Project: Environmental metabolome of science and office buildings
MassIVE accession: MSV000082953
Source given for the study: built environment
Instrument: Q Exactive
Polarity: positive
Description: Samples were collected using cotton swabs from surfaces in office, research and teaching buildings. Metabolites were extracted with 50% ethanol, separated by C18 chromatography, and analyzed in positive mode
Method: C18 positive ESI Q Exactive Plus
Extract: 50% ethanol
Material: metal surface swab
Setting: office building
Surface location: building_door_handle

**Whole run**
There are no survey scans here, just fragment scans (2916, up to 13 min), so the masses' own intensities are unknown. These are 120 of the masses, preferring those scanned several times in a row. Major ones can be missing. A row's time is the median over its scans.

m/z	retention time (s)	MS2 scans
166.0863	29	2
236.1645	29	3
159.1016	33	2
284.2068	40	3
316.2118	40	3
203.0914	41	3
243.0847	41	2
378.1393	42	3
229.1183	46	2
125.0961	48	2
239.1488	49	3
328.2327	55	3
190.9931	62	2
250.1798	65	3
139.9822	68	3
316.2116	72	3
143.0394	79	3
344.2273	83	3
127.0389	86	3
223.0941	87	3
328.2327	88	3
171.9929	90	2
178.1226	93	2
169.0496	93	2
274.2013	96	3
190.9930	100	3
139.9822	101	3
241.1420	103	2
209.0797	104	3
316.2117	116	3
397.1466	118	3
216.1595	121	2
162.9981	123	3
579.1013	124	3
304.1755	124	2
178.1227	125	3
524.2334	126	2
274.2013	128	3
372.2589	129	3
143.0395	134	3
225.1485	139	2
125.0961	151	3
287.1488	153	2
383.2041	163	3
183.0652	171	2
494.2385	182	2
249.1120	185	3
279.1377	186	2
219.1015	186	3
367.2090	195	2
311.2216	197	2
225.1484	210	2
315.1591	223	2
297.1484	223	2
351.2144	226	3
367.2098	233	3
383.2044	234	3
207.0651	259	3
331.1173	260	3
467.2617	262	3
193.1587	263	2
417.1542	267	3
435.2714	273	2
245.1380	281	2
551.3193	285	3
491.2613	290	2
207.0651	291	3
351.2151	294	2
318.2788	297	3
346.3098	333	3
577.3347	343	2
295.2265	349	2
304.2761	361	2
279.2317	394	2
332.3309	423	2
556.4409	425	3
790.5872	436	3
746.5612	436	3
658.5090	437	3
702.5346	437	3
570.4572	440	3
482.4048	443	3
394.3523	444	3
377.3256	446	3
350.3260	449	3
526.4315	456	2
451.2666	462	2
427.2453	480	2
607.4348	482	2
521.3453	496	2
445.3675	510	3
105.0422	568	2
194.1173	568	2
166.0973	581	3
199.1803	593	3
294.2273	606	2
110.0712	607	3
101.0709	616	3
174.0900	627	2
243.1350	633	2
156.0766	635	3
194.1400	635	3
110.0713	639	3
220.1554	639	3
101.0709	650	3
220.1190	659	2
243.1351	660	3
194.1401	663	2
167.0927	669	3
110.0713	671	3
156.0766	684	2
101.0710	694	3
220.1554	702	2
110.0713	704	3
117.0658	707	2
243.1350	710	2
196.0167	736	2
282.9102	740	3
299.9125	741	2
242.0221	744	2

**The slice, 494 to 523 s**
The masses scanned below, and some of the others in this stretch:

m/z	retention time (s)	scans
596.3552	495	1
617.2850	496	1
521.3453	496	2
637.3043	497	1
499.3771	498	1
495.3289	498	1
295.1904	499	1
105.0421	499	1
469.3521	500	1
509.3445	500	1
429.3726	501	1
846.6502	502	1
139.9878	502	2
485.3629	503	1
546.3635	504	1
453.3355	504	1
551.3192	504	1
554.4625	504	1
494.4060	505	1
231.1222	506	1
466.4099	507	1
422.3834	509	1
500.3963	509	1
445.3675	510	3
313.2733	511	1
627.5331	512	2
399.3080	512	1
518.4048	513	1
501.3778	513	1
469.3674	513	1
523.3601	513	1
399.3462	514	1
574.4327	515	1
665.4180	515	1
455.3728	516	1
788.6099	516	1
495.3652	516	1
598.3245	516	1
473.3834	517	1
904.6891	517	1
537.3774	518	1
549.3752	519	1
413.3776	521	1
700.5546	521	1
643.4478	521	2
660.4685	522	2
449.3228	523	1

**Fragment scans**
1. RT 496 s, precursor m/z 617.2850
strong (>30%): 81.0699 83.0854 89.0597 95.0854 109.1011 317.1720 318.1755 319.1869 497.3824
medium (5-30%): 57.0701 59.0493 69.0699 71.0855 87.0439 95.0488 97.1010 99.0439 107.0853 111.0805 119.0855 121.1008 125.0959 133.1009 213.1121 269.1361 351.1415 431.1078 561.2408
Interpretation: Fragments with one fitting formula: 133.1009 C10H13+, 121.1008 C9H13+, 119.0855 C9H11+, 111.0805 C7H11O+, 109.1011 C8H13+, 107.0853 C8H11+, 99.0439 C5H7O2+, 97.1010 C7H13+, 95.0854 C7H11+, 95.0488 C6H7O+, 89.0597 C4H9O2+, 87.0439 C4H7O2+, 83.0854 C6H11+, 81.0699 C6H9+, 71.0855 C5H11+, 69.0699 C5H9+, 59.0493 C3H7O+, 57.0701 C4H9+.

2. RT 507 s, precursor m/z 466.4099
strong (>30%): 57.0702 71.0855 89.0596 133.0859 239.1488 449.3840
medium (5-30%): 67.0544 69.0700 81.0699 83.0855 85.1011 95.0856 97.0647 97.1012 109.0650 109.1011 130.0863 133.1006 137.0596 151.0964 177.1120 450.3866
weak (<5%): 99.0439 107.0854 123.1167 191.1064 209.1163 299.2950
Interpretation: Tentatively CCCCCCCCCCCCCCCOCCOCCOCCOCCOCCO or a related isomer (C25H52O6, [M+NH4]+). Estimated probability 0.53.
Annotated peaks: 57.0702 C4H9+ | 67.0544 C5H7+ | 69.0700 C5H9+ | 71.0855 C5H11+ | 81.0699 C6H9+ | 83.0855 C6H11+ | 85.1011 C6H13+ | 95.0856 C7H11+ | 97.0647 C6H9O+ | 97.1012 C7H13+ | 107.0854 C8H11+ | 109.0650 C7H9O+ | 109.1011 C8H13+ | 123.1167 C9H15+ | 133.1006 C10H13+ | 137.0596 C8H9O2+ | 151.0964 C6H15O4+ | 239.1488 C10H23O6+ | 449.3840 C25H53O6+ (NH3 lost)

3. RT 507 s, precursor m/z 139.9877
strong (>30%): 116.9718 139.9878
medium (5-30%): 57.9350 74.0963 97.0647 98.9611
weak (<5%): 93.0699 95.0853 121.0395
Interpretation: Likely inorganic or metal-containing ion. This scan alone may not settle the call. Estimated probability 0.78.

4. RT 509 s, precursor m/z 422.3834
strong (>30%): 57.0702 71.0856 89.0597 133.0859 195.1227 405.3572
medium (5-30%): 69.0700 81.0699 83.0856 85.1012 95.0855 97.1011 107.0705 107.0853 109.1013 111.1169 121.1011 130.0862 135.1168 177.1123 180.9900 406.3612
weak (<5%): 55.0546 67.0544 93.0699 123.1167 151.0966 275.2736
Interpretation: Tentatively 2-[2-[2-(2-pentadecoxyethoxy)ethoxy]ethoxy]ethanol, CCCCCCCCCCCCCCCOCCOCCOCCOCCO or a related isomer (C23H48O5, [M+NH4]+). Estimated probability 0.68. Class: Organooxygen compounds.
Annotated peaks: 55.0546 C4H7+ | 57.0702 C4H9+ | 67.0544 C5H7+ | 69.0700 C5H9+ | 71.0856 C5H11+ | 81.0699 C6H9+ | 83.0856 C6H11+ | 85.1012 C6H13+ | 93.0699 C7H9+ | 95.0855 C7H11+ | 97.1011 C7H13+ | 107.0705 C4H11O3+ | 107.0853 C8H11+ | 109.1013 C8H13+ | 111.1169 C8H15+ | 121.1011 C9H13+ | 123.1167 C9H15+ | 135.1168 C10H15+ | 151.0966 C6H15O4+ | 195.1227 C8H19O5+ | 275.2736 C20H35+ | 405.3572 C23H49O5+ (NH3 lost)

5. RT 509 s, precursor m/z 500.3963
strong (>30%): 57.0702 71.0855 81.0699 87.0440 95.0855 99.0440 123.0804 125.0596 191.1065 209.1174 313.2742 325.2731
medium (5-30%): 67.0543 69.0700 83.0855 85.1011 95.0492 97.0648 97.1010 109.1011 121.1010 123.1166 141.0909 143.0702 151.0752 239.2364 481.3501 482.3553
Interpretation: Ion formula probably C28H54NO6+. Estimated probability 0.59.
Annotated peaks: 57.0702 C4H9+ | 67.0543 C5H7+ | 69.0700 C5H9+ | 71.0855 C5H11+ | 81.0699 C6H9+ | 83.0855 C6H11+ | 85.1011 C6H13+ | 87.0440 C4H7O2+ | 95.0492 C6H7O+ | 95.0855 C7H11+ | 97.0648 C6H9O+ | 97.1010 C7H13+ | 99.0440 C5H7O2+ | 109.1011 C8H13+ | 121.1010 C9H13+ | 123.0804 C8H11O+ | 123.1166 C9H15+ | 125.0596 C7H9O2+ | 141.0909 C8H13O2+ | 143.0702 C7H11O3+ | 151.0752 C9H11O2+ | 191.1065 C12H15O2+ | 209.1174 C12H17O3+ | 239.2364 C16H31O+ | 313.2742 C19H37O3+ | 325.2731 C20H37O3+

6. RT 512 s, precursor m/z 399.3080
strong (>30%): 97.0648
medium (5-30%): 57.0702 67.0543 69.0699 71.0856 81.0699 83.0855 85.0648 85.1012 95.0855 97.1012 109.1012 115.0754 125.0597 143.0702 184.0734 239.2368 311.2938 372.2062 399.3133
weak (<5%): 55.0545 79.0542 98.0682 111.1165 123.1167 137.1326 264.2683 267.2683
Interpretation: Ion formula probably C23H43O5+. Estimated probability 0.74.
Annotated peaks: 57.0702 C4H9+ | 67.0543 C5H7+ | 69.0699 C5H9+ | 71.0856 C5H11+ | 81.0699 C6H9+ | 83.0855 C6H11+ | 85.0648 C5H9O+ | 85.1012 C6H13+ | 95.0855 C7H11+ | 97.0648 C6H9O+ | 97.1012 C7H13+ | 109.1012 C8H13+ | 115.0754 C6H11O2+ | 123.1167 C9H15+ | 125.0597 C7H9O2+ | 143.0702 C7H11O3+ | 239.2368 C16H31O+ | 267.2683 C18H35O+ | 311.2938 C20H39O2+ (C3H4O3 lost) | 399.3133 C23H43O5+ (precursor)

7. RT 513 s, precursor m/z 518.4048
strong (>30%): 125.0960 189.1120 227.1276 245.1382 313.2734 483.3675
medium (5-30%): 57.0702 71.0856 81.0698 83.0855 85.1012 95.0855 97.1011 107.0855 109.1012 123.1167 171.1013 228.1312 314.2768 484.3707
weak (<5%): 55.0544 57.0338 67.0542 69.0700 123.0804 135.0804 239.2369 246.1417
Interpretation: Ion formula probably C28H56NO7+.
Annotated peaks: 55.0544 C4H7+ | 57.0338 C3H5O+ | 57.0702 C4H9+ | 67.0542 C5H7+ | 69.0700 C5H9+ | 71.0856 C5H11+ | 81.0698 C6H9+ | 83.0855 C6H11+ | 85.1012 C6H13+ | 95.0855 C7H11+ | 97.1011 C7H13+ | 107.0855 C8H11+ | 109.1012 C8H13+ | 123.1167 C9H15+ | 135.0804 C9H11O+ | 171.1013 C9H15O3+ | 189.1120 C9H17O4+ | 227.1276 C12H19O4+ | 239.2369 C16H31O+ | 245.1382 C12H21O5+ | 313.2734 C19H37O3+ | 483.3675 C28H51O6+ (H2O + NH3 lost)

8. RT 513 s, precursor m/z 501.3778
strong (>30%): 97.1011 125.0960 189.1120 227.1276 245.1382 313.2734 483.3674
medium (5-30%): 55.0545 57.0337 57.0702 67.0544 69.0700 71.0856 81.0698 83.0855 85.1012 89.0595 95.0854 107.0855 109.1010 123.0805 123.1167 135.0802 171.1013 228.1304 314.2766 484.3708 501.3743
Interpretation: Ion formula probably C28H53O7+.
Annotated peaks: 55.0545 C4H7+ | 57.0337 C3H5O+ | 57.0702 C4H9+ | 67.0544 C5H7+ | 69.0700 C5H9+ | 71.0856 C5H11+ | 81.0698 C6H9+ | 83.0855 C6H11+ | 85.1012 C6H13+ | 95.0854 C7H11+ | 97.1011 C7H13+ | 107.0855 C8H11+ | 109.1010 C8H13+ | 123.0805 C8H11O+ | 123.1167 C9H15+ | 135.0802 C9H11O+ | 171.1013 C9H15O3+ | 189.1120 C9H17O4+ | 227.1276 C12H19O4+ | 245.1382 C12H21O5+ | 313.2734 C19H37O3+ | 483.3674 C28H51O6+ (H2O lost) | 501.3743 C28H53O7+ (precursor)

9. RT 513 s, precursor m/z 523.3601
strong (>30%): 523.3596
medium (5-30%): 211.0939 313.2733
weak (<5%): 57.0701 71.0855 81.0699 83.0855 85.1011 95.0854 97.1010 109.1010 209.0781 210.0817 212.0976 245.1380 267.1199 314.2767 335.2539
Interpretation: Ion formula probably C28H52NaO7+.
Annotated peaks: 57.0701 C4H9+ | 71.0855 C5H11+ | 81.0699 C6H9+ | 83.0855 C6H11+ | 85.1011 C6H13+ | 95.0854 C7H11+ | 209.0781 C9H14NaO4+ | 211.0939 C9H16NaO4+ | 267.1199 C12H20NaO5+ | 313.2733 C19H37O3+ | 523.3596 C28H52NaO7+ (precursor)

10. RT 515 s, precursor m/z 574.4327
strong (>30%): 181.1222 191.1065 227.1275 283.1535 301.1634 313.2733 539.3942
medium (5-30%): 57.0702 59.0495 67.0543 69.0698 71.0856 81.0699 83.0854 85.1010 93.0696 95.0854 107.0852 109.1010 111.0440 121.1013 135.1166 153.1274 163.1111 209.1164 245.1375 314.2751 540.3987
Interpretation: Ion formula probably C31H60NO8+.
Annotated peaks: 57.0702 C4H9+ | 59.0495 C3H7O+ | 67.0543 C5H7+ | 69.0698 C5H9+ | 71.0856 C5H11+ | 81.0699 C6H9+ | 83.0854 C6H11+ | 85.1010 C6H13+ | 93.0696 C7H9+ | 95.0854 C7H11+ | 107.0852 C8H11+ | 109.1010 C8H13+ | 111.0440 C6H7O2+ | 121.1013 C9H13+ | 135.1166 C10H15+ | 153.1274 C10H17O+ | 163.1111 C11H15O+ | 181.1222 C11H17O2+ | 191.1065 C12H15O2+ | 209.1164 C12H17O3+ | 227.1275 C12H19O4+ | 245.1375 C12H21O5+ | 283.1535 C15H23O5+ | 301.1634 C15H25O6+ | 313.2733 C19H37O3+ | 539.3942 C31H55O7+ (H2O + NH3 lost)

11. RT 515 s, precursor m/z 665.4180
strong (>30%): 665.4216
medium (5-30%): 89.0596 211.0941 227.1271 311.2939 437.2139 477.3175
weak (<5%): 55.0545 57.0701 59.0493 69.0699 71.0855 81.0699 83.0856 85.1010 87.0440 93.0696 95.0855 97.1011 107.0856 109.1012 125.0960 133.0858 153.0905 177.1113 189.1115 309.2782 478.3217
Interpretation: Fragments with one fitting formula: 133.0858 C6H13O3+, 109.1012 C8H13+, 107.0856 C8H11+, 97.1011 C7H13+, 95.0855 C7H11+, 93.0696 C7H9+, 89.0596 C4H9O2+, 87.0440 C4H7O2+, 85.1010 C6H13+, 83.0856 C6H11+, 81.0699 C6H9+, 71.0855 C5H11+, 69.0699 C5H9+, 59.0493 C3H7O+, 57.0701 C4H9+, 55.0545 C4H7+.

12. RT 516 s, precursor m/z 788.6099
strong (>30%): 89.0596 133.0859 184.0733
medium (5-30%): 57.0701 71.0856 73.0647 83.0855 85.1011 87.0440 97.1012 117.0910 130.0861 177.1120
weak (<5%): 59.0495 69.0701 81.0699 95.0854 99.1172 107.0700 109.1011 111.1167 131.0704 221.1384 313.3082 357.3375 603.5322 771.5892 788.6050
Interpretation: Fragments with one fitting formula: 133.0859 C6H13O3+, 130.0861 C6H12NO2+, 117.0910 C6H13O2+, 97.1012 C7H13+, 89.0596 C4H9O2+, 87.0440 C4H7O2+, 85.1011 C6H13+, 83.0855 C6H11+, 73.0647 C4H9O+, 71.0856 C5H11+, 57.0701 C4H9+.

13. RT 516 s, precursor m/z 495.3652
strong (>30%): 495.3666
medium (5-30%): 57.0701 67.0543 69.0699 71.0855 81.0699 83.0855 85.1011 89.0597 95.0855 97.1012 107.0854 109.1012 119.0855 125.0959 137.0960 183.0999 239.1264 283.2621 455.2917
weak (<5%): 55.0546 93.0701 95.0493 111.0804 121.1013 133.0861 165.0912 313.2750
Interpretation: Ion formula probably C27H52NaO6+. Another ion of the same compound would help confirm this. Estimated probability 0.75.
Annotated peaks: 55.0546 C4H7+ | 57.0701 C4H9+ | 67.0543 C5H7+ | 69.0699 C5H9+ | 71.0855 C5H11+ | 81.0699 C6H9+ | 83.0855 C6H11+ | 85.1011 C6H13+ | 93.0701 C7H9+ | 95.0493 C6H7O+ | 95.0855 C7H11+ | 97.1012 C7H13+ | 107.0854 C8H11+ | 109.1012 C8H13+ | 111.0804 C7H11O+ | 119.0855 C9H11+ | 121.1013 C9H13+ | 137.0960 C9H13O+ | 165.0912 C10H13O2+ | 183.0999 C8H16NaO3+ | 283.2621 C18H35O2+ | 495.3666 C27H52NaO6+ (precursor)

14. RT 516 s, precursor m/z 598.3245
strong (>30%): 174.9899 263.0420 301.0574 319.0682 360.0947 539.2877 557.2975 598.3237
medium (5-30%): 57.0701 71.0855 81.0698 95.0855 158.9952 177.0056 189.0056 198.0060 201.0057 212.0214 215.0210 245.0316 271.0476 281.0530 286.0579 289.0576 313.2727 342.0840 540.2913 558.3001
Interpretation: Fragments with one fitting formula: 95.0855 C7H11+, 81.0698 C6H9+, 71.0855 C5H11+, 57.0701 C4H9+.

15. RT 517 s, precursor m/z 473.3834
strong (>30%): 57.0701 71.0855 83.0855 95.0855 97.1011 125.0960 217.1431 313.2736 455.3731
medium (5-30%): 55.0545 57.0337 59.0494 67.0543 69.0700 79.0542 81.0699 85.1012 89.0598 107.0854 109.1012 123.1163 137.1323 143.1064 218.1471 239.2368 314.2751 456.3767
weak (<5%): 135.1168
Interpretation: Ion formula probably C27H53O6+.
Annotated peaks: 55.0545 C4H7+ | 57.0337 C3H5O+ | 57.0701 C4H9+ | 59.0494 C3H7O+ | 67.0543 C5H7+ | 69.0700 C5H9+ | 71.0855 C5H11+ | 79.0542 C6H7+ | 81.0699 C6H9+ | 83.0855 C6H11+ | 85.1012 C6H13+ | 95.0855 C7H11+ | 97.1011 C7H13+ | 107.0854 C8H11+ | 109.1012 C8H13+ | 123.1163 C9H15+ | 135.1168 C10H15+ | 137.1323 C10H17+ | 143.1064 C8H15O2+ | 217.1431 C11H21O4+ | 239.2368 C16H31O+ | 313.2736 C19H37O3+ | 455.3731 C27H51O5+ (H2O lost)

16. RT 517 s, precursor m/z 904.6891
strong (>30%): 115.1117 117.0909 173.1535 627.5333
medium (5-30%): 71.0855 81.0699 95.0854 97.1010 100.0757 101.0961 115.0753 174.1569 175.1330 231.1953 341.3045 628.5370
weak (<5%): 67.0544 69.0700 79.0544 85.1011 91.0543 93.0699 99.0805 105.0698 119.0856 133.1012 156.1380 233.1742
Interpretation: Ion formula probably C46H98NO15+. Estimated probability 0.66.
Annotated peaks: 67.0544 C5H7+ | 71.0855 C5H11+ | 81.0699 C6H9+ | 91.0543 C7H7+ | 93.0699 C7H9+ | 95.0854 C7H11+ | 97.1010 C7H13+ | 101.0961 C6H13O+ | 115.0753 C6H11O2+ | 115.1117 C7H15O+ | 117.0909 C6H13O2+ | 156.1380 C9H18NO+ | 173.1535 C10H21O2+ | 175.1330 C9H19O3+ | 231.1953 C13H27O3+ | 341.3045 C21H41O3+
Ranked candidates for C46H94O15 [M+NH4]+: CCCCOCC(C)OCC(C)OCC(C)OCC(C)OCC(C)OCC(C)OCC(C)OCC(C)OCC(C)OCC(C)OCC(C)OCC(C)OCC(C)OCC(C)O (0.43) | CCCCOC(C)COC(C)COC(C)COC(C)COC(C)COC(C)COC(C)COC(C)COC(C)COC(C)COC(C)COC(C)COC(C)COC(C)CO (0.09) | other (0.48)

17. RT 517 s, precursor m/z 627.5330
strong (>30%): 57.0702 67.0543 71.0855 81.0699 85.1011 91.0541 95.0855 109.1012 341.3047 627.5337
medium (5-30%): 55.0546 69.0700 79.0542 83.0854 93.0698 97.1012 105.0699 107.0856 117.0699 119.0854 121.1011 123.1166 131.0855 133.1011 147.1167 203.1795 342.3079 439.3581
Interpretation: Ion formula probably C41H71O4+. Estimated probability 0.51.
Annotated peaks: 55.0546 C4H7+ | 57.0702 C4H9+ | 67.0543 C5H7+ | 69.0700 C5H9+ | 71.0855 C5H11+ | 79.0542 C6H7+ | 81.0699 C6H9+ | 83.0854 C6H11+ | 85.1011 C6H13+ | 91.0541 C7H7+ | 93.0698 C7H9+ | 95.0855 C7H11+ | 97.1012 C7H13+ | 105.0699 C8H9+ | 107.0856 C8H11+ | 109.1012 C8H13+ | 117.0699 C9H9+ | 119.0854 C9H11+ | 121.1011 C9H13+ | 123.1166 C9H15+ | 131.0855 C10H11+ | 133.1011 C10H13+ | 147.1167 C11H15+ | 203.1795 C15H23+ | 341.3047 C21H41O3+ | 439.3581 C30H47O2+ | 627.5337 C41H71O4+ (precursor)

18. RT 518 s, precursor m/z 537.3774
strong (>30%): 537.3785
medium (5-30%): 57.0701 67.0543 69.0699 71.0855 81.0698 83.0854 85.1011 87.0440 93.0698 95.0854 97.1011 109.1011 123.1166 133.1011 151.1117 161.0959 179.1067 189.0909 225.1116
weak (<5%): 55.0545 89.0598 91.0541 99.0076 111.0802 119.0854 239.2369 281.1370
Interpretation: Ion formula probably C29H54NaO7+.
Annotated peaks: 55.0545 C4H7+ | 57.0701 C4H9+ | 67.0543 C5H7+ | 69.0699 C5H9+ | 71.0855 C5H11+ | 81.0698 C6H9+ | 83.0854 C6H11+ | 85.1011 C6H13+ | 87.0440 C4H7O2+ | 91.0541 C7H7+ | 93.0698 C7H9+ | 95.0854 C7H11+ | 97.1011 C7H13+ | 99.0076 C4H3O3+ | 109.1011 C8H13+ | 111.0802 C7H11O+ | 119.0854 C9H11+ | 123.1166 C9H15+ | 133.1011 C10H13+ | 151.1117 C10H15O+ | 161.0959 C11H13O+ | 179.1067 C11H15O2+ | 189.0909 C12H13O2+ | 225.1116 C12H17O4+ | 239.2369 C16H31O+ | 537.3785 C29H54NaO7+ (precursor)

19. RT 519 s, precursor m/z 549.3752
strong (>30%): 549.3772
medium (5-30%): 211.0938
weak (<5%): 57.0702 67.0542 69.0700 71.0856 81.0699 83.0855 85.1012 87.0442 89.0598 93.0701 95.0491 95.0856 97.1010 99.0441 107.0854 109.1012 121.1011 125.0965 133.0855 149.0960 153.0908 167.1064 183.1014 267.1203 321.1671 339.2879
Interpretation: Ion formula probably C30H54NaO7+.
Annotated peaks: 57.0702 C4H9+ | 67.0542 C5H7+ | 69.0700 C5H9+ | 71.0856 C5H11+ | 81.0699 C6H9+ | 83.0855 C6H11+ | 85.1012 C6H13+ | 87.0442 C4H7O2+ | 93.0701 C7H9+ | 95.0491 C6H7O+ | 95.0856 C7H11+ | 97.1010 C7H13+ | 99.0441 C5H7O2+ | 107.0854 C8H11+ | 109.1012 C8H13+ | 121.1011 C9H13+ | 149.0960 C10H13O+ | 153.0908 C9H13O2+ | 167.1064 C10H15O2+ | 183.1014 C10H15O3+ | 211.0938 C9H16NaO4+ | 267.1203 C12H20NaO5+ | 321.1671 C16H26NaO5+ | 339.2879 C19H40NaO3+ | 549.3772 C30H54NaO7+ (precursor)

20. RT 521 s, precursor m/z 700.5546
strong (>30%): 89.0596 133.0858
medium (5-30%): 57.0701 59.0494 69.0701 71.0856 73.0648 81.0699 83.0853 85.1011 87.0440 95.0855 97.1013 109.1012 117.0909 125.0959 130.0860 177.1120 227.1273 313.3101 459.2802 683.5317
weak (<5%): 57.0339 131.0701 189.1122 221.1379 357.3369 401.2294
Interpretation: Ion C36H78NO11+, likely [M+NH4]+ of C36H74O11; structure open. This scan alone may not settle the call. Estimated probability 0.87.
Annotated peaks: 57.0339 C3H5O+ | 57.0701 C4H9+ | 59.0494 C3H7O+ | 69.0701 C5H9+ | 71.0856 C5H11+ | 73.0648 C4H9O+ | 81.0699 C6H9+ | 83.0853 C6H11+ | 85.1011 C6H13+ | 87.0440 C4H7O2+ | 89.0596 C4H9O2+ | 95.0855 C7H11+ | 97.1013 C7H13+ | 109.1012 C8H13+ | 117.0909 C6H13O2+ | 131.0701 C6H11O3+ | 133.0858 C6H13O3+ | 177.1120 C8H17O4+ | 189.1122 C9H17O4+ | 227.1273 C12H19O4+ | 313.3101 C20H41O2+ | 357.3369 C22H45O3+ | 459.2802 C20H43O11+ | 683.5317 C36H75O11+ (NH3 lost)
Ranked candidates for C36H74O11 [M+NH4]+: CCCCCCCCCCCCCCCCOCCOCCOCCOCCOCCOCCOCCOCCOCCOCCO (0.41) | other (0.59)

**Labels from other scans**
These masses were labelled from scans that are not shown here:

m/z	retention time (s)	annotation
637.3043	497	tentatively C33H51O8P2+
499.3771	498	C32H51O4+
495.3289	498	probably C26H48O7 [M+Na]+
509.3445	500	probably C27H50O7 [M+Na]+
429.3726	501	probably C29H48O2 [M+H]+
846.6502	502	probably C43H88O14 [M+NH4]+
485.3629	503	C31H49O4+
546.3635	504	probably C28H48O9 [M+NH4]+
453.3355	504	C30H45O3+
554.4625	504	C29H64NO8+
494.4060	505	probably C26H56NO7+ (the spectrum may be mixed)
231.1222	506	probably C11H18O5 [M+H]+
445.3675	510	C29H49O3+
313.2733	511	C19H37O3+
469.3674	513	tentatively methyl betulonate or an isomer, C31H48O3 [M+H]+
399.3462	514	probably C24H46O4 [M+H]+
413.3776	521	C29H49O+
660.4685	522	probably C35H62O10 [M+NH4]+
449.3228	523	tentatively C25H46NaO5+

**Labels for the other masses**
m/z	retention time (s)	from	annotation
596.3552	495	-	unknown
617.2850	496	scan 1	unknown
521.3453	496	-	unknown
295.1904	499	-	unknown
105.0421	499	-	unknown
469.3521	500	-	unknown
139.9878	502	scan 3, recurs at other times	probably an inorganic or metal-containing ion (perhaps background, or a peak's tail)
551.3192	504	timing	probably [M+Na]+ of the molecule that gives 546.3635 (C28H48O9)
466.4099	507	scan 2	tentatively CCCCCCCCCCCCCCCOCCOCCOCCOCCOCCO or an isomer, C25H52O6 [M+NH4]+, usually a lab contaminant
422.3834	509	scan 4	tentatively 2-[2-[2-(2-pentadecoxyethoxy)ethoxy]ethoxy]ethanol or an isomer, C23H48O5 [M+NH4]+, usually a lab contaminant
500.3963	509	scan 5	tentatively C28H54NO6+
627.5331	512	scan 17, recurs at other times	tentatively C41H71O4+ (perhaps background, or a peak's tail)
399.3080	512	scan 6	tentatively C23H43O5+
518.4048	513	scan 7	tentatively C28H56NO7+
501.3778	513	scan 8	tentatively C28H53O7+
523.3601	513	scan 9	tentatively C28H52NaO7+
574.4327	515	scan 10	tentatively C31H60NO8+
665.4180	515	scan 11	unknown
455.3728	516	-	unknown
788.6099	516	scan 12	unknown
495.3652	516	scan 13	tentatively C27H52NaO6+
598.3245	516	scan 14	unknown
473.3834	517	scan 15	tentatively C27H53O6+
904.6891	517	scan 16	tentatively C46H98NO15+
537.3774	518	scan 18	tentatively C29H54NaO7+
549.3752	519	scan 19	tentatively C30H54NaO7+
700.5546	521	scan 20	probably C36H74O11 [M+NH4]+
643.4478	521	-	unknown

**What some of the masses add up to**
- At 504 s, 2 masses probably come from one molecule, C28H48O9: 546.3635 [M+NH4]+ and 551.3192 [M+Na]+.